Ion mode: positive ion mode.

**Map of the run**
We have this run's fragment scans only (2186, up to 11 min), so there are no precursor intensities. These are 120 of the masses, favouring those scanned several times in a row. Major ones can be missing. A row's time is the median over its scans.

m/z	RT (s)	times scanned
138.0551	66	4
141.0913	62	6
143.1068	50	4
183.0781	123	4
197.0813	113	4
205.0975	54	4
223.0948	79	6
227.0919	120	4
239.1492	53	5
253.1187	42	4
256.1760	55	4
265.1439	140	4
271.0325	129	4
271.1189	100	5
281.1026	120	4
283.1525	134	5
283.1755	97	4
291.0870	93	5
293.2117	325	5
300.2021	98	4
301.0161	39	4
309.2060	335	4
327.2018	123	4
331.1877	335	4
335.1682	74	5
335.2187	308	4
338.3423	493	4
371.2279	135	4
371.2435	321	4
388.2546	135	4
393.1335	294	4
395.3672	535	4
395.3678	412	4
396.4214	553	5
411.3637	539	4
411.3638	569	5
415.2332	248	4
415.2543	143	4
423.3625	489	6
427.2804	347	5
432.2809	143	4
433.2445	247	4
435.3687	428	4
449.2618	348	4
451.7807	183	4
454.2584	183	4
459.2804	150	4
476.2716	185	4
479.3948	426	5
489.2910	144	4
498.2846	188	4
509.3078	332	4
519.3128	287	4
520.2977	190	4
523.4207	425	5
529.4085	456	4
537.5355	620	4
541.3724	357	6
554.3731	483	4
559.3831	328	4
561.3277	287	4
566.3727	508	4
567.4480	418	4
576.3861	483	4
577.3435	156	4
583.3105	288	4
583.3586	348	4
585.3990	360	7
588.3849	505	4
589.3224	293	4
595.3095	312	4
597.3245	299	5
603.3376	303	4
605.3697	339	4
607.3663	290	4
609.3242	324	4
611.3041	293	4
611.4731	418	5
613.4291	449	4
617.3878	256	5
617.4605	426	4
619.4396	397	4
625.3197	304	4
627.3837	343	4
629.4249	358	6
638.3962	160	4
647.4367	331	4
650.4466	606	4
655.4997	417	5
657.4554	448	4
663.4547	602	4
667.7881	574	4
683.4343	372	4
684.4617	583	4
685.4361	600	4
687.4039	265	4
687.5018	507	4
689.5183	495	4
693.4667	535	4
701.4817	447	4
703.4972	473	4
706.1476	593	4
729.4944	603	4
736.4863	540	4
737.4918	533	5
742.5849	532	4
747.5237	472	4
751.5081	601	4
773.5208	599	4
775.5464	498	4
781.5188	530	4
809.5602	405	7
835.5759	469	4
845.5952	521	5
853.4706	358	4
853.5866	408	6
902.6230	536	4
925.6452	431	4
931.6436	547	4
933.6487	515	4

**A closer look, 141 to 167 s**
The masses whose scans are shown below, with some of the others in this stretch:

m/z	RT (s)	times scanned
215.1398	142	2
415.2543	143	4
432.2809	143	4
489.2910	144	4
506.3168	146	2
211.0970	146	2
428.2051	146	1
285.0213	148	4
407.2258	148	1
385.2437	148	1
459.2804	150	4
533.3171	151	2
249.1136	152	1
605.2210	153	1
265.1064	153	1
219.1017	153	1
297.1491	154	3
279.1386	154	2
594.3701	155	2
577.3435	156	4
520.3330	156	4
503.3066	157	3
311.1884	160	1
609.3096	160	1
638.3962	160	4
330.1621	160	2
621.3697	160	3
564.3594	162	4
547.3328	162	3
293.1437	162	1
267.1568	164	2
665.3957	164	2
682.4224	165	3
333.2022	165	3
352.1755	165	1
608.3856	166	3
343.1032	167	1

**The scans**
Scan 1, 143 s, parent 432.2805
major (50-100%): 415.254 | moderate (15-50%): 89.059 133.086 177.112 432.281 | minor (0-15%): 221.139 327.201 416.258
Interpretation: [M+NH4]+ of C18H38O10, probably Nonaethylene glycol, OCCOCCOCCOCCOCCOCCOCCOCCOCCO. Likely class: Organooxygen compounds.
Structure candidates for C18H38O10 [M+NH4]+, most likely first: Nonaethylene glycol, OCCOCCOCCOCCOCCOCCOCCOCCOCCO (0.87); none of these (0.13)
Peaks: m/z 89.059 C4H9O2+; m/z 221.139 C10H21O5+; m/z 415.254 C18H39O10+ (NH3 lost); m/z 432.281 precursor

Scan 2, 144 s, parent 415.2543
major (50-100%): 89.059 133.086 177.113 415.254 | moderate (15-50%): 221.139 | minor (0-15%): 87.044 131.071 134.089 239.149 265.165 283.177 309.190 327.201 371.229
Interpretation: Elutes with scan 1, and together they fit one molecule, C18H38O10, as [M+NH4]+ there and [M+H]+ here. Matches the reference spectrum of Nonaethylene glycol. Formula C18H38O10, ion [M+H]+, structure OCCOCCOCCOCCOCCOCCOCCOCCOCCO. Compound class: Organic oxygen compounds > Organooxygen compounds.
Peaks: m/z 87.044 C4H7O2+; m/z 89.059 C4H9O2+; m/z 131.071 C6H11O3+; m/z 221.139 C10H21O5+; m/z 239.149 C10H23O6+; m/z 265.165 C12H25O6+; m/z 283.177 C12H27O7+; m/z 309.190 C14H29O7+; m/z 327.201 C14H31O8+ (C4H8O2 lost); m/z 371.229 C16H35O9+ (C2H4O lost); m/z 415.254 precursor

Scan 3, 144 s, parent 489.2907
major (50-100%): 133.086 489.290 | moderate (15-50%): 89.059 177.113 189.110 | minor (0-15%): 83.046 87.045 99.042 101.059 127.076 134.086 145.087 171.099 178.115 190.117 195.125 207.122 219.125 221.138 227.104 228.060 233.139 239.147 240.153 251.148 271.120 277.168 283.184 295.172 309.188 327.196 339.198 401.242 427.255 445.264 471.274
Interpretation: Composition C21H45O12+; not identified further. This scan alone may not settle the call.
Structure candidates for C21H44O12 [M+H]+, most likely first: OCCOCCOCC(COCCOCCO)(COCCOCCO)COCCOCCO (0.31); OCCOCCOCCOCC(COCCOCCOCCO)OCCOCCOCCO (0.06); COC(O)COCCOCCOCCOCCOCCOCCOCCOCCOCCO (0.04); none of these (0.59)
Peaks: m/z 87.045 C4H7O2+; m/z 89.059 C4H9O2+; m/z 101.059 C5H9O2+; m/z 127.076 C7H11O2+; m/z 221.138 C10H21O5+; m/z 233.139 C11H21O5+; m/z 427.255 C19H39O10+ (C2H6O2 lost); m/z 445.264 C19H41O11+ (C2H4O lost); m/z 489.290 precursor

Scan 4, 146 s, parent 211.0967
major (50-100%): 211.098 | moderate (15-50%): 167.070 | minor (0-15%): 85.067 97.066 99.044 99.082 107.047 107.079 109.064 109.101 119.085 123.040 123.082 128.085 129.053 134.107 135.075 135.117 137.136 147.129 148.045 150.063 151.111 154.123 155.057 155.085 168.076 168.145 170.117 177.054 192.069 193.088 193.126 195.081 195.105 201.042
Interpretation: Composition C11H15O4+; not identified further.

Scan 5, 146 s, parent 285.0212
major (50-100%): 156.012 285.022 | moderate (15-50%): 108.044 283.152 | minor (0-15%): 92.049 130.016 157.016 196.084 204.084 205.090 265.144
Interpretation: [M+H]+ of C10H9ClN4O2S; best candidate, uncertain: Sulfaclozine, Nc1ccc(S(=O)(=O)Nc2cncc(Cl)n2)cc1. Likely class: Benzene and substituted derivatives. This scan alone may not settle the call.
Structure candidates for C10H9ClN4O2S [M+H]+, most likely first: Sulfaclozine, Nc1ccc(S(=O)(=O)Nc2cncc(Cl)n2)cc1 (0.54); Sulfachloropyridazine, Nc1ccc(S(=O)(=O)Nc2ccc(Cl)nn2)cc1 (0.32); none of these (0.14)
Peaks: m/z 92.049 C6H6N+; m/z 108.044 C6H6NO+; m/z 156.012 C6H6NO2S+; m/z 285.022 precursor

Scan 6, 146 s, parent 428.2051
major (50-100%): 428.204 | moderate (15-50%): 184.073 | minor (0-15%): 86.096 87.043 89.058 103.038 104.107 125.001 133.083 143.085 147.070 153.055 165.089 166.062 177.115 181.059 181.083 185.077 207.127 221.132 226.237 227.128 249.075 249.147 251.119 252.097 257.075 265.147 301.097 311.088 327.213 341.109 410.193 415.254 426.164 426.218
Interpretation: Tentatively the lipid LPC 9:1;O2 (C17H34NO9P, [M+H]+). This scan alone may not settle the call.
Peaks: m/z 87.043 C4H7O2+; m/z 104.107 C5H14NO+; m/z 166.062 C5H13NO3P+; m/z 221.132 C17H17+; m/z 227.128 C12H19O4+; m/z 249.075 C6H18O8P+; m/z 311.088 C11H20O8P+; m/z 410.193 C17H33NO8P+ (H2O lost); m/z 428.204 precursor

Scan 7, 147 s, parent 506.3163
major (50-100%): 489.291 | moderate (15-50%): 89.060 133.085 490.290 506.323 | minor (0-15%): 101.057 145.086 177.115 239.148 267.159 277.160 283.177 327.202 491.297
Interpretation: C21H48NO12+; most likely C21H44O12 as [M+NH4]+. No structure assigned. Likely class: Glycerolipids.
Structure candidates for C21H44O12 [M+NH4]+, most likely first: OCCOCCOCCOCCOCCOCC(O)COCCOCCOCCOCCO (in silico) (0.08); OCCOCCOCCOCCOCCOCCOCC(O)COCCOCCOCCO (in silico) (0.05); none of these (0.87)
Peaks: m/z 89.060 C4H9O2+; m/z 267.159 C15H23O4+; m/z 283.177 C12H27O7+; m/z 327.202 C14H31O8+; m/z 489.291 C21H45O12+ (NH3 lost); m/z 506.323 precursor

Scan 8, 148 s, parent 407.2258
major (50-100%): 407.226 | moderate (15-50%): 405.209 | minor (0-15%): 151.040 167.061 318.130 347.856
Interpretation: Ion formula probably C17H36NaO9+. Another ion of the same compound would help confirm this.

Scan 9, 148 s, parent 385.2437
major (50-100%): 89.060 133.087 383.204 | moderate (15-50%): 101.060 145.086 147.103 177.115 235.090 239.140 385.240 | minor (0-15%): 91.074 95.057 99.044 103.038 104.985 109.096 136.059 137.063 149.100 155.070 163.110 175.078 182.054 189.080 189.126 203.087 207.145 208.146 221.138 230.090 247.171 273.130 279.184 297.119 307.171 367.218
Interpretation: C17H37O9+; most likely C17H36O9 as [M+H]+. No structure assigned. This scan alone may not settle the call.
Structure candidates for C17H36O9 [M+H]+, most likely first: COCCOCCOCCOCCOCCOCCOCCOCCO (0.26); OCCOCCCOCCOCCOCCOCCOCCOCCO (in silico) (0.07); CC(O)COCCOCCOCCOCCOCCOCCOCCO (0.03); none of these (0.64)
Peaks: m/z 89.060 C4H9O2+; m/z 99.044 C5H7O2+; m/z 101.060 C5H9O2+; m/z 145.086 C7H13O3+; m/z 147.103 C7H15O3+; m/z 155.070 C8H11O3+; m/z 208.146 C13H20O2+•; m/z 221.138 C10H21O5+; m/z 385.240 precursor

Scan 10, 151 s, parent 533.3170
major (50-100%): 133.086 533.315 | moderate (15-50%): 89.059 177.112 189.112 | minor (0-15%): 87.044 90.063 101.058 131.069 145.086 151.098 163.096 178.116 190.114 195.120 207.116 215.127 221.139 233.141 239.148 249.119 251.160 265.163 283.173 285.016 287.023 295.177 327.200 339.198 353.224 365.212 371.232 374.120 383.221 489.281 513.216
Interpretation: Ion formula probably C23H49O13+. This scan alone may not settle the call.
Structure candidates for C23H48O13 [M+H]+, most likely first: OCCOCCOCCOCC(COCCOCCO)(COCCOCCO)COCCOCCO (0.24); COC(O)COCCOCCOCCOCCOCCOCCOCCOCCOCCOCCO (0.07); none of these (0.69)
Peaks: m/z 87.044 C4H7O2+; m/z 145.086 C7H13O3+; m/z 163.096 C7H15O4+; m/z 189.112 C9H17O4+; m/z 207.116 C16H15+; m/z 221.139 C10H21O5+; m/z 533.315 precursor

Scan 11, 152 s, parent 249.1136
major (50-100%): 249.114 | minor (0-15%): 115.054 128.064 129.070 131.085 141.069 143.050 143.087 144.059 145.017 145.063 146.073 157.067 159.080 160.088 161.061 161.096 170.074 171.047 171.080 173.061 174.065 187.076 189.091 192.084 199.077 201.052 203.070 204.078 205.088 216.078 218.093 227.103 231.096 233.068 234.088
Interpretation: Small ions: 131.085 C10H11+, 129.070 C10H9+, 115.054 C9H7+.

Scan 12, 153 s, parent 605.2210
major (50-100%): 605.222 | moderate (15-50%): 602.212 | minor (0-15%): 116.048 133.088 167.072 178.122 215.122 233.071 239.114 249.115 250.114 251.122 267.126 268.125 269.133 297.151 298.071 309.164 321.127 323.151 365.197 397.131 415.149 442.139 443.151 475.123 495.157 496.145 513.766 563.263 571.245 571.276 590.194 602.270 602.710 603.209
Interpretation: Composition C28H38NaO13+; not identified further. This scan alone may not settle the call.

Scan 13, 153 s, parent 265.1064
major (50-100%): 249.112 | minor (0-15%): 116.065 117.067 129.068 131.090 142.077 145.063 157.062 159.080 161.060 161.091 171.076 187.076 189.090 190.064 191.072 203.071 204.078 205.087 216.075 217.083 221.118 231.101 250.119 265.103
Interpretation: Ion formula probably C14H17O5+. This scan alone may not settle the call.

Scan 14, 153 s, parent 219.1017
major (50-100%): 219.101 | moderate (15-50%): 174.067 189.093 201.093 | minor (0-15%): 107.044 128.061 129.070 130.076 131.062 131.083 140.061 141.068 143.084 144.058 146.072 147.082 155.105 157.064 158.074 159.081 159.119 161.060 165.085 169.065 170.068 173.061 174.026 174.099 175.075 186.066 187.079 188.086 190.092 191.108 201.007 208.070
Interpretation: Composition C13H15O3+; not identified further. This scan alone may not settle the call.

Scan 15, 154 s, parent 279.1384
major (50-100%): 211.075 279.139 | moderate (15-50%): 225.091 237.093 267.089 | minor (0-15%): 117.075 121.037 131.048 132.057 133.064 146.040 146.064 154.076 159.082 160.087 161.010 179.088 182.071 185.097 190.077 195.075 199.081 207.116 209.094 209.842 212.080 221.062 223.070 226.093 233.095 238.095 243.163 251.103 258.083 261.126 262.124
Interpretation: Ion formula probably C19H19O2+. This scan alone may not settle the call.
Peaks: m/z 131.048 C9H7O+; m/z 159.082 C11H11O+; m/z 185.097 C13H13O+ (C6H6O lost); m/z 207.116 C16H15+ (C3H4O2 lost); m/z 211.075 C14H11O2+ (C5H8 lost); m/z 225.091 C15H13O2+ (C4H6 lost); m/z 233.095 C17H13O+ (C2H6O lost); m/z 279.139 precursor

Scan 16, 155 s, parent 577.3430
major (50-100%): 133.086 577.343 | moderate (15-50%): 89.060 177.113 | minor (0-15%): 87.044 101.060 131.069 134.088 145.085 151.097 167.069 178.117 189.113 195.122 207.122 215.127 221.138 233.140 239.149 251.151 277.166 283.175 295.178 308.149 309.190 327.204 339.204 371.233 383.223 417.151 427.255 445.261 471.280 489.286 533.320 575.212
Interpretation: C25H53O14+; most likely C25H52O14 as [M+H]+. No structure assigned.
Peaks: m/z 87.044 C4H7O2+; m/z 89.060 C4H9O2+; m/z 101.060 C5H9O2+; m/z 189.113 C9H17O4+; m/z 207.122 C9H19O5+; m/z 221.138 C10H21O5+; m/z 233.140 C11H21O5+; m/z 239.149 C10H23O6+; m/z 277.166 C13H25O6+; m/z 283.175 C12H27O7+; m/z 309.190 C14H29O7+; m/z 427.255 C19H39O10+; m/z 533.320 C23H49O13+ (C2H4O lost); m/z 577.343 precursor

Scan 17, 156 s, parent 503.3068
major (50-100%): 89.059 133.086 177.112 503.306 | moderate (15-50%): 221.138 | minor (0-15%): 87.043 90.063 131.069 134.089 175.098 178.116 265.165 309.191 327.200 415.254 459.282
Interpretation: undecaethylene glycol, C22H46O12, [M+H]+, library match (level 2). SMILES C(COCCOCCOCCOCCOCCOCCOCCO)OCCOCCOCCO. (Organooxygen compounds).
Peaks: m/z 89.059 C4H9O2+; m/z 221.138 C10H21O5+; m/z 265.165 C12H25O6+; m/z 459.282 C20H43O11+ (C2H4O lost); m/z 503.306 precursor

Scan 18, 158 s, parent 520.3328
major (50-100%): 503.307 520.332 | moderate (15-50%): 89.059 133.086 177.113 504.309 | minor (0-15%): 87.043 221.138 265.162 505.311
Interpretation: Elutes with scan 17, and the two masses fit one molecule, C22H46O12, as [M+H]+ there and [M+NH4]+ here. [M+NH4]+ of C22H46O12, probably undecaethylene glycol, OCCOCCOCCOCCOCCOCCOCCOCCOCCOCCOCCO. Likely class: Organooxygen compounds.
Structure candidates for C22H46O12 [M+NH4]+, most likely first: undecaethylene glycol, OCCOCCOCCOCCOCCOCCOCCOCCOCCOCCOCCO (0.86); none of these (0.14)
Peaks: m/z 89.059 C4H9O2+; m/z 221.138 C10H21O5+; m/z 503.307 C22H47O12+ (NH3 lost); m/z 520.332 precursor

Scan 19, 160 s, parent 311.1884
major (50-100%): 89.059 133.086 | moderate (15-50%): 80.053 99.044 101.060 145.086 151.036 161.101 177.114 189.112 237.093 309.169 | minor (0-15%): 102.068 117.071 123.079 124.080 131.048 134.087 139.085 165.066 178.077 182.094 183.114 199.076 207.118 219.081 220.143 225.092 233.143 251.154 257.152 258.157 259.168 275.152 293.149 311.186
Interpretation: Small ions: 117.071 C9H9+.

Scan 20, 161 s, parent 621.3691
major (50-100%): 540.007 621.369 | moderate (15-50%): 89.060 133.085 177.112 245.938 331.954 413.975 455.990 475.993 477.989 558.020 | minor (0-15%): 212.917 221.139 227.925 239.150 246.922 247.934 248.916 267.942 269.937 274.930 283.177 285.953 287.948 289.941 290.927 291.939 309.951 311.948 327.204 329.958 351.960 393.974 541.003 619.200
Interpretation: Composition C27H57O15+; not identified further. Much of the strong signal is not assigned to this ion.

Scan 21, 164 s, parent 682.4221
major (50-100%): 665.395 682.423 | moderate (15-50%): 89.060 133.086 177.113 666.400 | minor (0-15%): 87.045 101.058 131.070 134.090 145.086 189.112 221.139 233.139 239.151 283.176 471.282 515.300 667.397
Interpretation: C29H64NO16+; most likely C29H60O16 as [M+NH4]+. No structure assigned.
Structure candidates for C29H60O16 [M+NH4]+, most likely first: OCCOCCOCCOCCOCCOCCOCCOCC(O)COCCOCCOCCOCCOCCOCCO (in silico) (0.11); none of these (0.89)
Peaks: m/z 89.060 C4H9O2+; m/z 145.086 C7H13O3+; m/z 189.112 C9H17O4+; m/z 221.139 C10H21O5+; m/z 233.139 C11H21O5+; m/z 283.176 C12H27O7+; m/z 665.395 C29H61O16+ (NH3 lost); m/z 682.423 precursor

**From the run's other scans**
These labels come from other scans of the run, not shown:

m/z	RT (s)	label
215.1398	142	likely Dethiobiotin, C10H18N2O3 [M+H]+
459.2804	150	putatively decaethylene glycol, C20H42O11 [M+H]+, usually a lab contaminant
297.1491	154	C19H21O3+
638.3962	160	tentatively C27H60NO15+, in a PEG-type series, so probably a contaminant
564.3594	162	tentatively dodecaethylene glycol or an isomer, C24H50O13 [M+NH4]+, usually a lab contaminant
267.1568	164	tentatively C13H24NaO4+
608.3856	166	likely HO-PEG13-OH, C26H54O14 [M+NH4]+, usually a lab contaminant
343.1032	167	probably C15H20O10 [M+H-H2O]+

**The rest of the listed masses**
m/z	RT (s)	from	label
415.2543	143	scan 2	putatively Nonaethylene glycol, C18H38O10 [M+H]+, usually a lab contaminant
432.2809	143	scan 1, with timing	probably [M+NH4]+ of the molecule that gives 415.2543 (putatively Nonaethylene glycol), usually a lab contaminant
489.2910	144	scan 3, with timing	probably [M+H]+ of the molecule that gives 506.3168 (C21H44O12)
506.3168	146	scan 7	probably C21H44O12 [M+NH4]+
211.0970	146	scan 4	probably C11H15O4+
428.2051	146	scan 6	tentatively LPC 9:1;O2, C17H34NO9P [M+H]+
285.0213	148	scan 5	tentatively Sulfaclozine, C10H9ClN4O2S [M+H]+, often an added standard
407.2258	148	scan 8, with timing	probably [M+Na]+ of the molecule that gives 385.2437 (C17H36O9)
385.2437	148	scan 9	probably C17H36O9 [M+H]+
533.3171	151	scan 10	tentatively C23H49O13+, in a PEG-type series, so probably a contaminant
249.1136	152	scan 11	not assigned
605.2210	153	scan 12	probably C28H38NaO13+
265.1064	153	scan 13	tentatively C14H17O5+
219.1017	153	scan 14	probably C13H15O3+
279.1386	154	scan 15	tentatively C19H19O2+
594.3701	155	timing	probably [M+NH4]+ of the molecule that gives 577.3435 (C25H52O14), in a PEG-type series, so probably a contaminant
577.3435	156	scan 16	probably C25H52O14 [M+H]+, in a PEG-type series, so probably a contaminant
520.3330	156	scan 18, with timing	probably [M+NH4]+ of the molecule that gives 503.3066 (putatively undecaethylene glycol), usually a lab contaminant
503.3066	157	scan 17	putatively undecaethylene glycol, C22H46O12 [M+H]+, usually a lab contaminant
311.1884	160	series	likely an ethoxylated polymer, one of a series with steps of C2H4O
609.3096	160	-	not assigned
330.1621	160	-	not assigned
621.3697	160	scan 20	probably C27H57O15+ (the spectrum may be mixed), in a PEG-type series, so probably a contaminant
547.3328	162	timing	probably [M+H]+ of the molecule that gives 564.3594 (tentatively dodecaethylene glycol or an isomer), usually a lab contaminant
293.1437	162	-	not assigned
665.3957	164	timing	probably [M+H]+ of the molecule that gives 682.4224 (C29H60O16), in a PEG-type series, so probably a contaminant
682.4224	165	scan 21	probably C29H60O16 [M+NH4]+, in a PEG-type series, so probably a contaminant
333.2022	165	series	likely an ethoxylated polymer, one of a series with steps of C2H4O
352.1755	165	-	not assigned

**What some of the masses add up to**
- At 143 s, 2 masses probably come from one molecule, putatively Nonaethylene glycol (C18H38O10), usually a lab contaminant: 415.2543 [M+H]+ and 432.2809 [M+NH4]+.
- At 146 s, 2 masses probably come from one molecule, C21H44O12: 506.3168 [M+NH4]+ and 489.2910 [M+H]+.
- At 148 s, 2 masses probably come from one molecule, C17H36O9: 385.2437 [M+H]+ and 407.2258 [M+Na]+.
- At 156 s, 2 masses probably come from one molecule, C25H52O14, in a PEG-type series, so probably a contaminant: 577.3435 [M+H]+ and 594.3701 [M+NH4]+.
- At 157 s, 2 masses probably come from one molecule, putatively undecaethylene glycol (C22H46O12), usually a lab contaminant: 503.3066 [M+H]+ and 520.3330 [M+NH4]+.
- At 162 s, 2 masses probably come from one molecule, tentatively dodecaethylene glycol or an isomer (C24H50O13), usually a lab contaminant: 564.3594 [M+NH4]+ and 547.3328 [M+H]+.
- At 165 s, 2 masses probably come from one molecule, C29H60O16, in a PEG-type series, so probably a contaminant: 682.4224 [M+NH4]+ and 665.3957 [M+H]+.